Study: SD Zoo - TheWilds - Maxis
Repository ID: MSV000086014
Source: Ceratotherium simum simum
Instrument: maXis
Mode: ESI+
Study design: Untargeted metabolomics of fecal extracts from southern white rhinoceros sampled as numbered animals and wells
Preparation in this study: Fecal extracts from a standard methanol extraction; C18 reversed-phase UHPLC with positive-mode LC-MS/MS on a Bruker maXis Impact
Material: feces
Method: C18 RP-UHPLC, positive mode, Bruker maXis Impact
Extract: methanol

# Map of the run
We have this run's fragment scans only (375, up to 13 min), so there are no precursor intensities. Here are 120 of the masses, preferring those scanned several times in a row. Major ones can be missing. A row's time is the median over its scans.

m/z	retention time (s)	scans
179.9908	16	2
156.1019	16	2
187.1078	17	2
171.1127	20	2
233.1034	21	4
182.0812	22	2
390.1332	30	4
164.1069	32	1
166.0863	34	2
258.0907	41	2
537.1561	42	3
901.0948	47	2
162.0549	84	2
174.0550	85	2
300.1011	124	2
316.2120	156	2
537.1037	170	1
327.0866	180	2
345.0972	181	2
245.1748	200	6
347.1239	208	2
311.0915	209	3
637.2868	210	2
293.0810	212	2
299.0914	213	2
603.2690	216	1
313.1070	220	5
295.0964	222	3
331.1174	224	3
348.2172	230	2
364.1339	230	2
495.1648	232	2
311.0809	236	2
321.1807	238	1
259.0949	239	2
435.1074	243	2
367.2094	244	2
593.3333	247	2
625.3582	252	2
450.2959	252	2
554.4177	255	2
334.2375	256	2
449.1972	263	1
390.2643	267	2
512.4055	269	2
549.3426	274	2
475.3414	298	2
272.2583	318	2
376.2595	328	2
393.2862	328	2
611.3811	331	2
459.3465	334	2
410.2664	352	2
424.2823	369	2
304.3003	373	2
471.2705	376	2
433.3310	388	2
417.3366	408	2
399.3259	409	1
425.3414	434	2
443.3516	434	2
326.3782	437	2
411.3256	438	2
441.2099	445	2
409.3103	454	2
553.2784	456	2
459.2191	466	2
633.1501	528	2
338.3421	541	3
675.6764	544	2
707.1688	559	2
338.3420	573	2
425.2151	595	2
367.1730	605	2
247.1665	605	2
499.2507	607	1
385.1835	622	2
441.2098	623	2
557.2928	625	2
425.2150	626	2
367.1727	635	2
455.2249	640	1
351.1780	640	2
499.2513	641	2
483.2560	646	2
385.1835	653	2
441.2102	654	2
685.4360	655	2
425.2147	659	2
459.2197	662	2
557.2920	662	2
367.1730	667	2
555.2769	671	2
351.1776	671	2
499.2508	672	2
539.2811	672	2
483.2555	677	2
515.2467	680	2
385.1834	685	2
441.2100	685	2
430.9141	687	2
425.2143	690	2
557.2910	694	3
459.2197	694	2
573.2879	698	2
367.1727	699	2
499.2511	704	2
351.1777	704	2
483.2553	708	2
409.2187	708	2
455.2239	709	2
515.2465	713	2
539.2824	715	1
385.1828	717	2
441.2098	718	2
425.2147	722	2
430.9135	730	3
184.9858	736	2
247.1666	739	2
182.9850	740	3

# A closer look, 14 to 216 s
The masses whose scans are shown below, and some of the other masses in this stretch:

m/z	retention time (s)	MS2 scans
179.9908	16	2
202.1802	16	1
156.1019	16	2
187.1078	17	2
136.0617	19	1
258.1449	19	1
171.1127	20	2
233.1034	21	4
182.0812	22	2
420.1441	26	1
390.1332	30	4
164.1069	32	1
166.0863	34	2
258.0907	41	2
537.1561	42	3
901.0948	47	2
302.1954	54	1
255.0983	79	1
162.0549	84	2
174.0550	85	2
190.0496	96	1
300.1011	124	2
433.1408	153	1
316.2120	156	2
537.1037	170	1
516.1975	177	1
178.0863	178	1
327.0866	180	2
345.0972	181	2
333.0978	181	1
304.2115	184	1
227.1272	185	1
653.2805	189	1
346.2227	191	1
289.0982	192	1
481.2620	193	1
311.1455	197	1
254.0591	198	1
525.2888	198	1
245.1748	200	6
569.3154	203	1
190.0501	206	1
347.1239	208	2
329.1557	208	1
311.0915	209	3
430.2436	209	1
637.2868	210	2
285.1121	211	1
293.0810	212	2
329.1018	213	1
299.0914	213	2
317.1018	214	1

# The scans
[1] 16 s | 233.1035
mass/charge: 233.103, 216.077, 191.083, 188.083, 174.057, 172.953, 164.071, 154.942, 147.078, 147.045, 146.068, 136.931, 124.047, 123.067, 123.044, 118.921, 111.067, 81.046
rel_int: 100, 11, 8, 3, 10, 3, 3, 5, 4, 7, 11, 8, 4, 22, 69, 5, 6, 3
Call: Tentative composition C11H13N4O2+. This spectrum alone may not be enough to confirm it.
Candidates for C11H12N4O2 [M+H]+, with the chance of each:
- 5-[(2,4-diaminopyrimidin-5-yl)methyl]benzene-1,3-diol, Nc1ncc(Cc2cc(O)cc(O)c2)c(N)n1, p=0.29
- 4-[(2,4-diaminopyrimidin-5-yl)methyl]benzene-1,2-diol, Nc1ncc(Cc2ccc(O)c(O)c2)c(N)n1, p=0.06
- something else, p=0.65
Fragment ions:
- 81.046 = C4H5N2+
- 111.067 = C4H7N4+
- 123.067 = C5H7N4+
- 164.071 = C9H10NO2+ (C2H3N3 lost)
- 216.077 = C11H10N3O2+ (NH3 lost)
- 233.103 = precursor

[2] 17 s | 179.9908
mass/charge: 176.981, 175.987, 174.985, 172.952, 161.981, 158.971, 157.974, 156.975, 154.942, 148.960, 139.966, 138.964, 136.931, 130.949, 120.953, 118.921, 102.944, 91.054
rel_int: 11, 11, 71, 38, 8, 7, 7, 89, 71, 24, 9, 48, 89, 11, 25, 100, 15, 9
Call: Likely inorganic or metal-containing ion.

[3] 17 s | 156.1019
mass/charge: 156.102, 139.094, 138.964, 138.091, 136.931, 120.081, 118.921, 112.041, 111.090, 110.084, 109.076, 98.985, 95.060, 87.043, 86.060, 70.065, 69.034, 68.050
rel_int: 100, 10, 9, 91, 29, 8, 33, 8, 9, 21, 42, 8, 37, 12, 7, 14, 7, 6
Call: C8H14NO2+; most likely C8H13NO2 as [M+H]+. No structure assigned.

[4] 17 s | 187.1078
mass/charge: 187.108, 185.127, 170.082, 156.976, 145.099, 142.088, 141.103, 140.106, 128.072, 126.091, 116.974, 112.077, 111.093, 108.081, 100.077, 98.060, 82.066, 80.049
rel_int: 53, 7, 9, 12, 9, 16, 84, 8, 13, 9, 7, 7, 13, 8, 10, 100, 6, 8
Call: Losses from the precursor: CH2O2 to 141.103. Formula candidates: C8H15N2O3+ 0.91. Top candidate: [M+H]+ of C8H14N2O3. Under C8H15N2O3+: assigned ions: 170.082 C8H12NO3+, 141.103 C7H13N2O+, 128.072 C6H10NO2+, 126.091 C7H12NO+, 112.077 C6H10NO+, 111.093 C6H11N2+, 108.081 C7H10N+, 98.060 C5H8NO+, 80.049 C5H6N+. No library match.

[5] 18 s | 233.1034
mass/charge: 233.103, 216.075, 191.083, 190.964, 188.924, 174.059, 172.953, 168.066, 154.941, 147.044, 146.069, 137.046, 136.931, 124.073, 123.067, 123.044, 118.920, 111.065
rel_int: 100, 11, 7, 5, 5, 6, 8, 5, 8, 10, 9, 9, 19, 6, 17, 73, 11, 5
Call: Tentative composition C11H13N4O2+. This spectrum alone may not be enough to confirm it.
Candidates for C11H12N4O2 [M+H]+, with the chance of each:
- 5-[(2,4-diaminopyrimidin-5-yl)methyl]benzene-1,3-diol, Nc1ncc(Cc2cc(O)cc(O)c2)c(N)n1, p=0.33
- 4-[(2,4-diaminopyrimidin-5-yl)methyl]benzene-1,2-diol, Nc1ncc(Cc2ccc(O)c(O)c2)c(N)n1, p=0.07
- something else, p=0.60
Fragment ions:
- 123.067 = C5H7N4+
- 137.046 = C5H5N4O+ (C6H8O lost)
- 147.044 = C9H7O2+ (C2H6N4 lost)
- 191.083 = C10H11N2O2+ (CH2N2 lost)
- 233.103 = precursor

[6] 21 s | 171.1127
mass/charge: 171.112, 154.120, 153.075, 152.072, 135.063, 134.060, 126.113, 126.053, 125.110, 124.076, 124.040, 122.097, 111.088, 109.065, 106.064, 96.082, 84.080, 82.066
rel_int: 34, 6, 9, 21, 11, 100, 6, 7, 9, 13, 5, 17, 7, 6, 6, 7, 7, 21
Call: Composition C8H15N2O2+; not identified further. This scan alone may not settle the call. Some main peaks are unassigned, so the spectrum may be mixed.

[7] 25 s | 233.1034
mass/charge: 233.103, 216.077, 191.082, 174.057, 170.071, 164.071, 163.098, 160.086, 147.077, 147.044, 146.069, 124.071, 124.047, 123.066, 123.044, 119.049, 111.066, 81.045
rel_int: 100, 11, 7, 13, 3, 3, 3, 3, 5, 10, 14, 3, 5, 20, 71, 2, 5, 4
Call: Composition C11H13N4O2+; not identified further. Likely class: Phenols.
Fragment ions:
- 81.045 = C4H5N2+
- 111.066 = C4H7N4+
- 123.066 = C5H7N4+
- 147.044 = C9H7O2+ (C2H6N4 lost)
- 164.071 = C9H10NO2+ (C2H3N3 lost)
- 170.071 = C10H8N3+ (CH5NO2 lost)
- 191.082 = C10H11N2O2+ (CH2N2 lost)
- 216.077 = C11H10N3O2+ (NH3 lost)
- 233.103 = precursor

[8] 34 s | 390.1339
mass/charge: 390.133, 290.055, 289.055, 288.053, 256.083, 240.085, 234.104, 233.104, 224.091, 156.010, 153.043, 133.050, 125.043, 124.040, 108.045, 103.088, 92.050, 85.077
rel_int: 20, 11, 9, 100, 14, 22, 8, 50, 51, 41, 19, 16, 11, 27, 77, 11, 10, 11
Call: Fragments with one fitting formula: 124.040 C6H6NO2+, 108.045 C6H6NO+. No confident formula. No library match.

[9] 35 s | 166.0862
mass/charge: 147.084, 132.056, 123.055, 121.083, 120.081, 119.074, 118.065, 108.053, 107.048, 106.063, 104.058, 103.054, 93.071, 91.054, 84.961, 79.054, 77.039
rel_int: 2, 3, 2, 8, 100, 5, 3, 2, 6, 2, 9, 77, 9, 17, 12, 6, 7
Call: [M+H]+, C9H11NO2, NC(Cc1ccccc1)C(=O)O, Phenylalanine [level 2].
Fragment ions:
- 79.054 = C6H7+ (*c1ccccc1)
- 91.054 = C7H7+ benzyl/tropylium
- 93.071 = C7H9+ (*Cc1ccccc1)
- 103.054 = C8H7+ (CH5NO2 lost)
- 120.081 = C8H10N+ phenylalanine immonium

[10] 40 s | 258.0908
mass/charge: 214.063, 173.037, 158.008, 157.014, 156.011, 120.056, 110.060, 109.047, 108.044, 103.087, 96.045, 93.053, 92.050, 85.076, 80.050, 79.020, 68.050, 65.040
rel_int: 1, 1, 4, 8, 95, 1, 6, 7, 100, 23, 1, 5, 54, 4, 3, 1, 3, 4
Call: C10H16N3O3S+; most likely C10H15N3O3S as [M+H]+. No structure assigned. Likely class: Benzene and substituted derivatives.
Fragment ions:
- 85.076 = C4H9N2+
- 92.050 = C6H6N+
- 103.087 = C4H11N2O+
- 108.044 = C6H6NO+
- 110.060 = C6H8NO+
- 156.011 = C6H6NO2S+

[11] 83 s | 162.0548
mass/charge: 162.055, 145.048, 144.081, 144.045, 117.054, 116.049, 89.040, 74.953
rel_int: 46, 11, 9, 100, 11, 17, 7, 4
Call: C9H8NO2+; most likely C9H7NO2 as [M+H]+. No structure assigned. This scan alone may not settle the call.
Candidates for C9H7NO2 [M+H]+, with the chance of each:
- 2,8-Quinolinediol, O=c1ccc2cccc(O)c2[nH]1, p=0.07
- quinoline-2,6-diol, Oc1ccc2nc(O)ccc2c1, p=0.07
- 2,4-Quinolinediol, Oc1cc(O)c2ccccc2n1, p=0.05
- 1,5-isoquinolinediol, O=c1[nH]ccc2c(O)cccc12, p=0.05
- 7-hydroxy-1H-quinolin-2-one, O=c1ccc2ccc(O)cc2[nH]1, p=0.03
- something else, p=0.73
Fragment ions:
- 116.049 = C8H6N+ (CH2O2 lost)
- 144.045 = C9H6NO+ (H2O lost)
- 162.055 = precursor

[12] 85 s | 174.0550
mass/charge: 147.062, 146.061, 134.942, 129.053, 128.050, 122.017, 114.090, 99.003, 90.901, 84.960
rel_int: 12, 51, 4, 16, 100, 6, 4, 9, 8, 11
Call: C10H8NO2+; most likely C10H7NO2 as [M+H]+. No structure assigned. This scan alone may not settle the call.
Candidates for C10H7NO2 [M+H]+, with the chance of each:
- 2-quinolinecarboxylic acid, O=C(O)c1ccc2ccccc2n1, p=0.42
- something else, p=0.58
Fragment ions:
- 128.050 = C9H6N+ (CH2O2 lost)
- 146.061 = C9H8NO+ (CO lost)

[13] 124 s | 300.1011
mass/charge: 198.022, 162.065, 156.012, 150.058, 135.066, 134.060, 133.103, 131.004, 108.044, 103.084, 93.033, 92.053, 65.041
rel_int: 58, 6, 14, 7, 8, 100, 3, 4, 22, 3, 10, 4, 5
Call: C12H18N3O4S+; most likely C12H17N3O4S as [M+H]+. No structure assigned. Likely class: Benzene and substituted derivatives.
Fragment ions:
- 92.053 = C3H10NS+
- 93.033 = C6H5O+
- 108.044 = C6H6NO+
- 134.060 = C8H8NO+
- 150.058 = C5H12NO2S+
- 156.012 = C6H6NO2S+
- 198.022 = C8H8NO3S+

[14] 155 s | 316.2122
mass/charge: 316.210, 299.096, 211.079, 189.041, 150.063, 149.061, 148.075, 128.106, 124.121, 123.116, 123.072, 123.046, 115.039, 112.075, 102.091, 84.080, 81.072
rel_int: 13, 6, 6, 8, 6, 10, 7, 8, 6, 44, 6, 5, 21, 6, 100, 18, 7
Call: C16H30NO5+; most likely C16H29NO5 as [M+H]+. No structure assigned. This scan alone may not settle the call.
Candidates for C16H29NO5 [M+H]+, with the chance of each:
- COC(=O)CCC(=O)OCCN1C(C)(C)CC(O)CC1(C)C, p=0.17
- COC(=O)CCC(=O)OC1CC(C)(C)N(CCO)C(C)(C)C1 (in silico), p=0.04
- something else, p=0.79
Fragment ions:
- 84.080 = C5H10N+
- 102.091 = C5H12NO+
- 112.075 = C6H10NO+
- 115.039 = C5H7O3+
- 128.106 = C7H14NO+
- 148.075 = C9H10NO+
- 316.210 = precursor

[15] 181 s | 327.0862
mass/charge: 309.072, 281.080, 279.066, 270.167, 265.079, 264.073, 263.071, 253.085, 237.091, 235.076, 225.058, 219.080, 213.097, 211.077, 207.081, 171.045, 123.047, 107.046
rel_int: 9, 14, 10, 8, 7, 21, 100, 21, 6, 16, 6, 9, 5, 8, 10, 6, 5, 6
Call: C18H15O6+; most likely C18H14O6 as [M+H]+. No structure assigned.
Fragment ions:
- 171.045 = C11H7O2+
- 207.081 = C15H11O+
- 219.080 = C16H11O+
- 235.076 = C16H11O2+ (C2H4O4 lost)
- 237.091 = C16H13O2+ (C2H2O4 lost)
- 253.085 = C16H13O3+ (C2H2O3 lost)
- 263.071 = C17H11O3+ (CH2O2 + H2O lost)
- 279.066 = C17H11O4+ (CH4O2 lost)
- 281.080 = C17H13O4+ (CH2O2 lost)

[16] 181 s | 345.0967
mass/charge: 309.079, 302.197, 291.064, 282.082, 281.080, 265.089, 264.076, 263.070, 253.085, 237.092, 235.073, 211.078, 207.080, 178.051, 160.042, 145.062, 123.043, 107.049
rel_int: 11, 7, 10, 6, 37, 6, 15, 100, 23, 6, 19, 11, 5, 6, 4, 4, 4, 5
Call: Composition C18H17O7+; not identified further. Another ion of the same compound would help confirm this.
Fragment ions:
- 107.049 = C7H7O+
- 207.080 = C15H11O+
- 237.092 = C16H13O2+
- 263.070 = C17H11O3+
- 281.080 = C17H13O4+ (CH2O2 + H2O lost)

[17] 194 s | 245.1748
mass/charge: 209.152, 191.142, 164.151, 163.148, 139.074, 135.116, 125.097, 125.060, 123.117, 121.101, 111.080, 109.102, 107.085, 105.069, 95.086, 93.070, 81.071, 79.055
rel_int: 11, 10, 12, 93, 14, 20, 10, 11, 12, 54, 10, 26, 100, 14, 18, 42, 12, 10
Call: C13H25O4+; most likely C13H24O4 as [M+H]+. No structure assigned.
Fragment ions:
- 79.055 = C6H7+
- 81.071 = C6H9+
- 93.070 = C7H9+
- 95.086 = C7H11+
- 105.069 = C8H9+
- 107.085 = C8H11+
- 109.102 = C8H13+
- 111.080 = C7H11O+
- 121.101 = C9H13+
- 123.117 = C9H15+
- 125.060 = C7H9O2+
- 125.097 = C8H13O+
- 135.116 = C10H15+
- 163.148 = C12H19+

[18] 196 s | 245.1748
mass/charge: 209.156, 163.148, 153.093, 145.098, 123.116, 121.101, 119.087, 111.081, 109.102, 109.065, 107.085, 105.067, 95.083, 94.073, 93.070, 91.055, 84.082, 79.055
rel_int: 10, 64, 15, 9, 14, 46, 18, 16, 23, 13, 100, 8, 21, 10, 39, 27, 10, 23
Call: Fragments with one fitting formula: 123.116 C9H15+, 111.081 C7H11O+. No confident formula. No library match.

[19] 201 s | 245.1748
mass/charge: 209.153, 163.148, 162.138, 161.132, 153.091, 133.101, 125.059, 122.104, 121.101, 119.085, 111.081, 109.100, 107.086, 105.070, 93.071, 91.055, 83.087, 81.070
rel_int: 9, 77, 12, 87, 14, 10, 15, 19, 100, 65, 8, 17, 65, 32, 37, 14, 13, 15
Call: C13H25O4+; most likely C13H24O4 as [M+H]+. No structure assigned. Likely class: Prenol lipids.
Fragment ions:
- 81.070 = C6H9+
- 91.055 = C7H7+
- 105.070 = C8H9+
- 107.086 = C8H11+
- 111.081 = C7H11O+
- 119.085 = C9H11+
- 121.101 = C9H13+
- 133.101 = C10H13+
- 161.132 = C12H17+
- 163.148 = C12H19+
- 209.153 = C13H21O2+ (2 H2O lost)

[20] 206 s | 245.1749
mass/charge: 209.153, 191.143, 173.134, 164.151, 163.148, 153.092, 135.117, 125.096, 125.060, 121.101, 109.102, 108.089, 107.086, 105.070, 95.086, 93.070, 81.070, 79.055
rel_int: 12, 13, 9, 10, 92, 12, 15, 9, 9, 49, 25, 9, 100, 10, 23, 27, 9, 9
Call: C13H25O4+; most likely C13H24O4 as [M+H]+. No structure assigned. Likely class: Prenol lipids.
Fragment ions:
- 79.055 = C6H7+
- 81.070 = C6H9+
- 93.070 = C7H9+
- 95.086 = C7H11+
- 105.070 = C8H9+
- 107.086 = C8H11+
- 109.102 = C8H13+
- 121.101 = C9H13+
- 125.060 = C7H9O2+
- 125.096 = C8H13O+
- 135.117 = C10H15+
- 163.148 = C12H19+
- 191.143 = C13H19O+ (3 H2O lost)
- 209.153 = C13H21O2+ (2 H2O lost)

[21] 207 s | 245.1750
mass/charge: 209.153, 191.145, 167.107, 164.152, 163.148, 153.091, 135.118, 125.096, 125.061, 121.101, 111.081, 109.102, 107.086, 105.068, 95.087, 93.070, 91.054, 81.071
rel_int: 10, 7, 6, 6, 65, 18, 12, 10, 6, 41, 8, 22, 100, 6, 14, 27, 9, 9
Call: C13H25O4+; most likely C13H24O4 as [M+H]+. No structure assigned. Likely class: Prenol lipids.
Fragment ions:
- 91.054 = C7H7+
- 93.070 = C7H9+
- 107.086 = C8H11+
- 109.102 = C8H13+
- 111.081 = C7H11O+
- 121.101 = C9H13+
- 125.061 = C7H9O2+
- 125.096 = C8H13O+
- 163.148 = C12H19+
- 167.107 = C10H15O2+
- 209.153 = C13H21O2+ (2 H2O lost)

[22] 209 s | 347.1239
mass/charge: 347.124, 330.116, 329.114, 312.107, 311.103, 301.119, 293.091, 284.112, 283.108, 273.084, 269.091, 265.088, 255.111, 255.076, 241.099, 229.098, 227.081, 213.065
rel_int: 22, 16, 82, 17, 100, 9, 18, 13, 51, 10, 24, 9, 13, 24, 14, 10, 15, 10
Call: C17H19N2O6+; most likely C17H18N2O6 as [M+H]+. No structure assigned.
Candidates for C17H18N2O6 [M+H]+, with the chance of each:
- O=Cc1cc(CCC(=O)O)c(Cc2[nH]c(C=O)cc2CCC(=O)O)[nH]1, p=0.20
- something else, p=0.80
Fragment ions:
- 213.065 = C12H9N2O2+
- 227.081 = C13H11N2O2+
- 229.098 = C13H13N2O2+
- 255.076 = C14H11N2O3+ (C3H8O3 lost)
- 269.091 = C15H13N2O3+ (C2H6O3 lost)
- 283.108 = C16H15N2O3+ (CH2O2 + H2O lost)
- 293.091 = C17H13N2O3+ (3 H2O lost)
- 301.119 = C16H17N2O4+ (CH2O2 lost)
- 311.103 = C17H15N2O4+ (2 H2O lost)
- 329.114 = C17H17N2O5+ (H2O lost)
- 347.124 = precursor

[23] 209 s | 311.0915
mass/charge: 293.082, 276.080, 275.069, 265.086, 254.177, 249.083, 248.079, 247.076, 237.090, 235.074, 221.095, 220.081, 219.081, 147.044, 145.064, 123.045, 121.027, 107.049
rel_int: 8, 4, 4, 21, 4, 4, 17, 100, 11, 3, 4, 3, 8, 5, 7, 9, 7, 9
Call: C18H15O5+; most likely C18H14O5 as [M+H]+. No structure assigned.
Fragment ions:
- 107.049 = C7H7O+
- 145.064 = C10H9O+
- 147.044 = C9H7O2+
- 219.081 = C16H11O+ (C2H4O4 lost)
- 247.076 = C17H11O2+ (CH2O2 + H2O lost)
- 265.086 = C17H13O3+ (CH2O2 lost)
- 293.082 = C18H13O4+ (H2O lost)

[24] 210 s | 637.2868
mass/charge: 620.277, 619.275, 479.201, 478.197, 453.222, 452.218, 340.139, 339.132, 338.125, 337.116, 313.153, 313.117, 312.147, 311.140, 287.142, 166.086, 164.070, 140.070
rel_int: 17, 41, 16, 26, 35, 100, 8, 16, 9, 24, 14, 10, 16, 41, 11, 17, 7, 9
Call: C33H41N4O9+; most likely C33H40N4O9 as [M+H]+. No structure assigned.
Candidates for C33H40N4O9 [M+H]+, with the chance of each:
- CC1=C(CCC(=O)O)C(=Cc2[nH]c(CC3NC(=O)C(C(O)CO)=C3C)c(C)c2CCC(=O)O)N=C1C=C1NC(=O)C(C)=C1CCO (in silico), p=0.06
- Cc1c(C=O)[nH]c(Cc2[nH]c3c(c2C)C(=O)C(C(=O)O)C3c2[nH]c(CC3NC(=O)C(CO)C3C)c(C)c2CCC(=O)O)c1CCO (in silico), p=0.04
- something else, p=0.90
Fragment ions:
- 140.070 = C7H10NO2+
- 164.070 = C9H10NO2+
- 166.086 = C9H12NO2+
- 287.142 = C21H19O+
- 311.140 = C18H19N2O3+
- 312.147 = C18H20N2O3+•
- 313.117 = C17H17N2O4+
- 313.153 = C15H23NO6+•
- 337.116 = C16H19NO7+•
- 338.125 = C16H20NO7+
- 339.132 = C16H21NO7+•
- 340.139 = C16H22NO7+
- 452.218 = C25H30N3O5+
- 478.197 = C26H28N3O6+
- 479.201 = C23H31N2O9+
- 619.275 = C33H39N4O8+ (H2O lost)

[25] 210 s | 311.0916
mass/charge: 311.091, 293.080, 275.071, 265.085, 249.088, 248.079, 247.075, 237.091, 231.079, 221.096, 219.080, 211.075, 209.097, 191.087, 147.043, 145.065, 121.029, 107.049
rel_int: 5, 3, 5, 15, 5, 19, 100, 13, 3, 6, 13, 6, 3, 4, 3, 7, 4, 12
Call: Composition C18H15O5+; not identified further.
Fragment ions:
- 107.049 = C7H7O+
- 145.065 = C10H9O+
- 211.075 = C14H11O2+
- 219.080 = C16H11O+ (C2H4O4 lost)
- 221.096 = C16H13O+ (C2H2O4 lost)
- 237.091 = C16H13O2+ (C2H2O3 lost)
- 247.075 = C17H11O2+ (CH2O2 + H2O lost)
- 265.085 = C17H13O3+ (CH2O2 lost)
- 275.071 = C18H11O3+ (2 H2O lost)
- 311.091 = precursor

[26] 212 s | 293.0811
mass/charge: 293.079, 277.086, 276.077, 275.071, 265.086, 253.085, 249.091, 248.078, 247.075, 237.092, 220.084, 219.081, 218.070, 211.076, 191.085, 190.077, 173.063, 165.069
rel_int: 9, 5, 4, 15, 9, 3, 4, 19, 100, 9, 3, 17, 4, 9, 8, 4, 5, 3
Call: Appears at about the same time as scan 23, and the two masses fit one molecule, C18H14O5, as [M+H]+ there and [M+H-H2O]+ here. So this ion is probably C18H13O4+.
Candidates for C18H12O4 [M+H]+, with the chance of each:
- 2,3-bis(4-hydroxyphenyl)cyclohexa-2,5-diene-1,4-dione, O=C1C=CC(=O)C(c2ccc(O)cc2)=C1c1ccc(O)cc1, p=0.06
- 4,5,9-trihydroxy-2-methylbenzo[b]fluoren-10-one, Cc1cc(O)c2c(c1)C=C1C(=O)c3c(O)cccc3C(O)=C12, p=0.04
- something else, p=0.90
Fragment ions:
- 191.085 = C15H11+
- 219.081 = C16H11O+ (C2H2O3 lost)
- 237.092 = C16H13O2+ (C2O2 lost)
- 247.075 = C17H11O2+ (CH2O2 lost)
- 265.086 = C17H13O3+ (CO lost)
- 275.071 = C18H11O3+ (H2O lost)
- 293.079 = precursor

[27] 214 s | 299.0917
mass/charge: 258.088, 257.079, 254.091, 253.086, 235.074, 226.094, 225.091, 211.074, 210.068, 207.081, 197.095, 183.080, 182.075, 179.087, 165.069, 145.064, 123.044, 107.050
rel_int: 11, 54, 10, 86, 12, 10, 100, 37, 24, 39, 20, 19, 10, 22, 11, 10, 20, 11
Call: Composition C17H15O5+; not identified further.
Fragment ions:
- 107.050 = C7H7O+
- 145.064 = C10H9O+
- 165.069 = C13H9+
- 183.080 = C13H11O+
- 207.081 = C15H11O+ (C2H4O4 lost)
- 210.068 = C14H10O2+•
- 225.091 = C15H13O2+ (C2H2O3 lost)
- 253.086 = C16H13O3+ (CH2O2 lost)
- 258.088 = C15H14O4+•

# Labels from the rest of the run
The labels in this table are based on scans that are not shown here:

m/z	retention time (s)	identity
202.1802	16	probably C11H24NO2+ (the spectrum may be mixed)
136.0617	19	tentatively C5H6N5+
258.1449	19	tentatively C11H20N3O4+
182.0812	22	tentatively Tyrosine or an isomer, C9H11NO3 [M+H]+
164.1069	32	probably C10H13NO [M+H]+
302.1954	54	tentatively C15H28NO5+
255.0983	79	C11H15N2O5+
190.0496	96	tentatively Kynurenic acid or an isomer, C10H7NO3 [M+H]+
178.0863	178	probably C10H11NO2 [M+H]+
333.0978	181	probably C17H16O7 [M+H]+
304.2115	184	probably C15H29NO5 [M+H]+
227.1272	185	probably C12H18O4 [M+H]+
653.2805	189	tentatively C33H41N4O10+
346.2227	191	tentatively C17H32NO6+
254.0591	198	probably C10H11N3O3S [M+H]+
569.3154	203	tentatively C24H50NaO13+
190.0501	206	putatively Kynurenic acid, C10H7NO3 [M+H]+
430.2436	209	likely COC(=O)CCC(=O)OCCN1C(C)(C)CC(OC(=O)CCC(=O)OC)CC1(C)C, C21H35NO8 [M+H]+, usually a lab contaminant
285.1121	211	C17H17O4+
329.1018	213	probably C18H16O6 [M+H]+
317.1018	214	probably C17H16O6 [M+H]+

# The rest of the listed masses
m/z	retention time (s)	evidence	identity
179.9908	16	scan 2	probably an inorganic or metal-containing ion
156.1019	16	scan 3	probably C8H13NO2 [M+H]+
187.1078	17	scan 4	not assigned
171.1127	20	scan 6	probably C8H15N2O2+ (the spectrum may be mixed)
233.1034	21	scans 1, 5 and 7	tentatively C11H13N4O2+
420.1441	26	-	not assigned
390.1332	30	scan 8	not assigned
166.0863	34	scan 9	putatively Phenylalanine, C9H11NO2 [M+H]+
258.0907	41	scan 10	probably C10H15N3O3S [M+H]+
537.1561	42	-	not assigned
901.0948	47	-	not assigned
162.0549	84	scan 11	probably C9H7NO2 [M+H]+
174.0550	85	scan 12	probably C10H7NO2 [M+H]+
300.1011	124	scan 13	probably C12H17N3O4S [M+H]+
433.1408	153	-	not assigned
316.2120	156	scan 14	probably C16H29NO5 [M+H]+
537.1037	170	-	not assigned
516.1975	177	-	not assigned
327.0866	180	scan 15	probably C18H14O6 [M+H]+
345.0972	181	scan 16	probably C18H17O7+
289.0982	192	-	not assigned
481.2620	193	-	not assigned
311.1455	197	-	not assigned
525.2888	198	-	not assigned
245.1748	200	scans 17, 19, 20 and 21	probably C13H24O4 [M+H]+
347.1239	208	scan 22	probably C17H18N2O6 [M+H]+
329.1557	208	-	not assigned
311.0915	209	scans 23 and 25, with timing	probably [M+H-H2O]+ of the molecule that gives 329.1018 (C18H16O6)
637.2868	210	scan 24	probably C33H40N4O9 [M+H]+
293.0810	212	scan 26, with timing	probably [M+H-2H2O]+ of the molecule that gives 329.1018 (C18H16O6)
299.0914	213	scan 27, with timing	probably [M+H-H2O]+ of the molecule that gives 317.1018 (C17H16O6)

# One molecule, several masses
- At 213 s, 3 masses probably come from one molecule, C18H16O6: 329.1018 [M+H]+, 311.0915 [M+H-H2O]+ and 293.0810 [M+H-2H2O]+.
- At 214 s, 2 masses probably come from one molecule, C17H16O6: 317.1018 [M+H]+ and 299.0914 [M+H-H2O]+.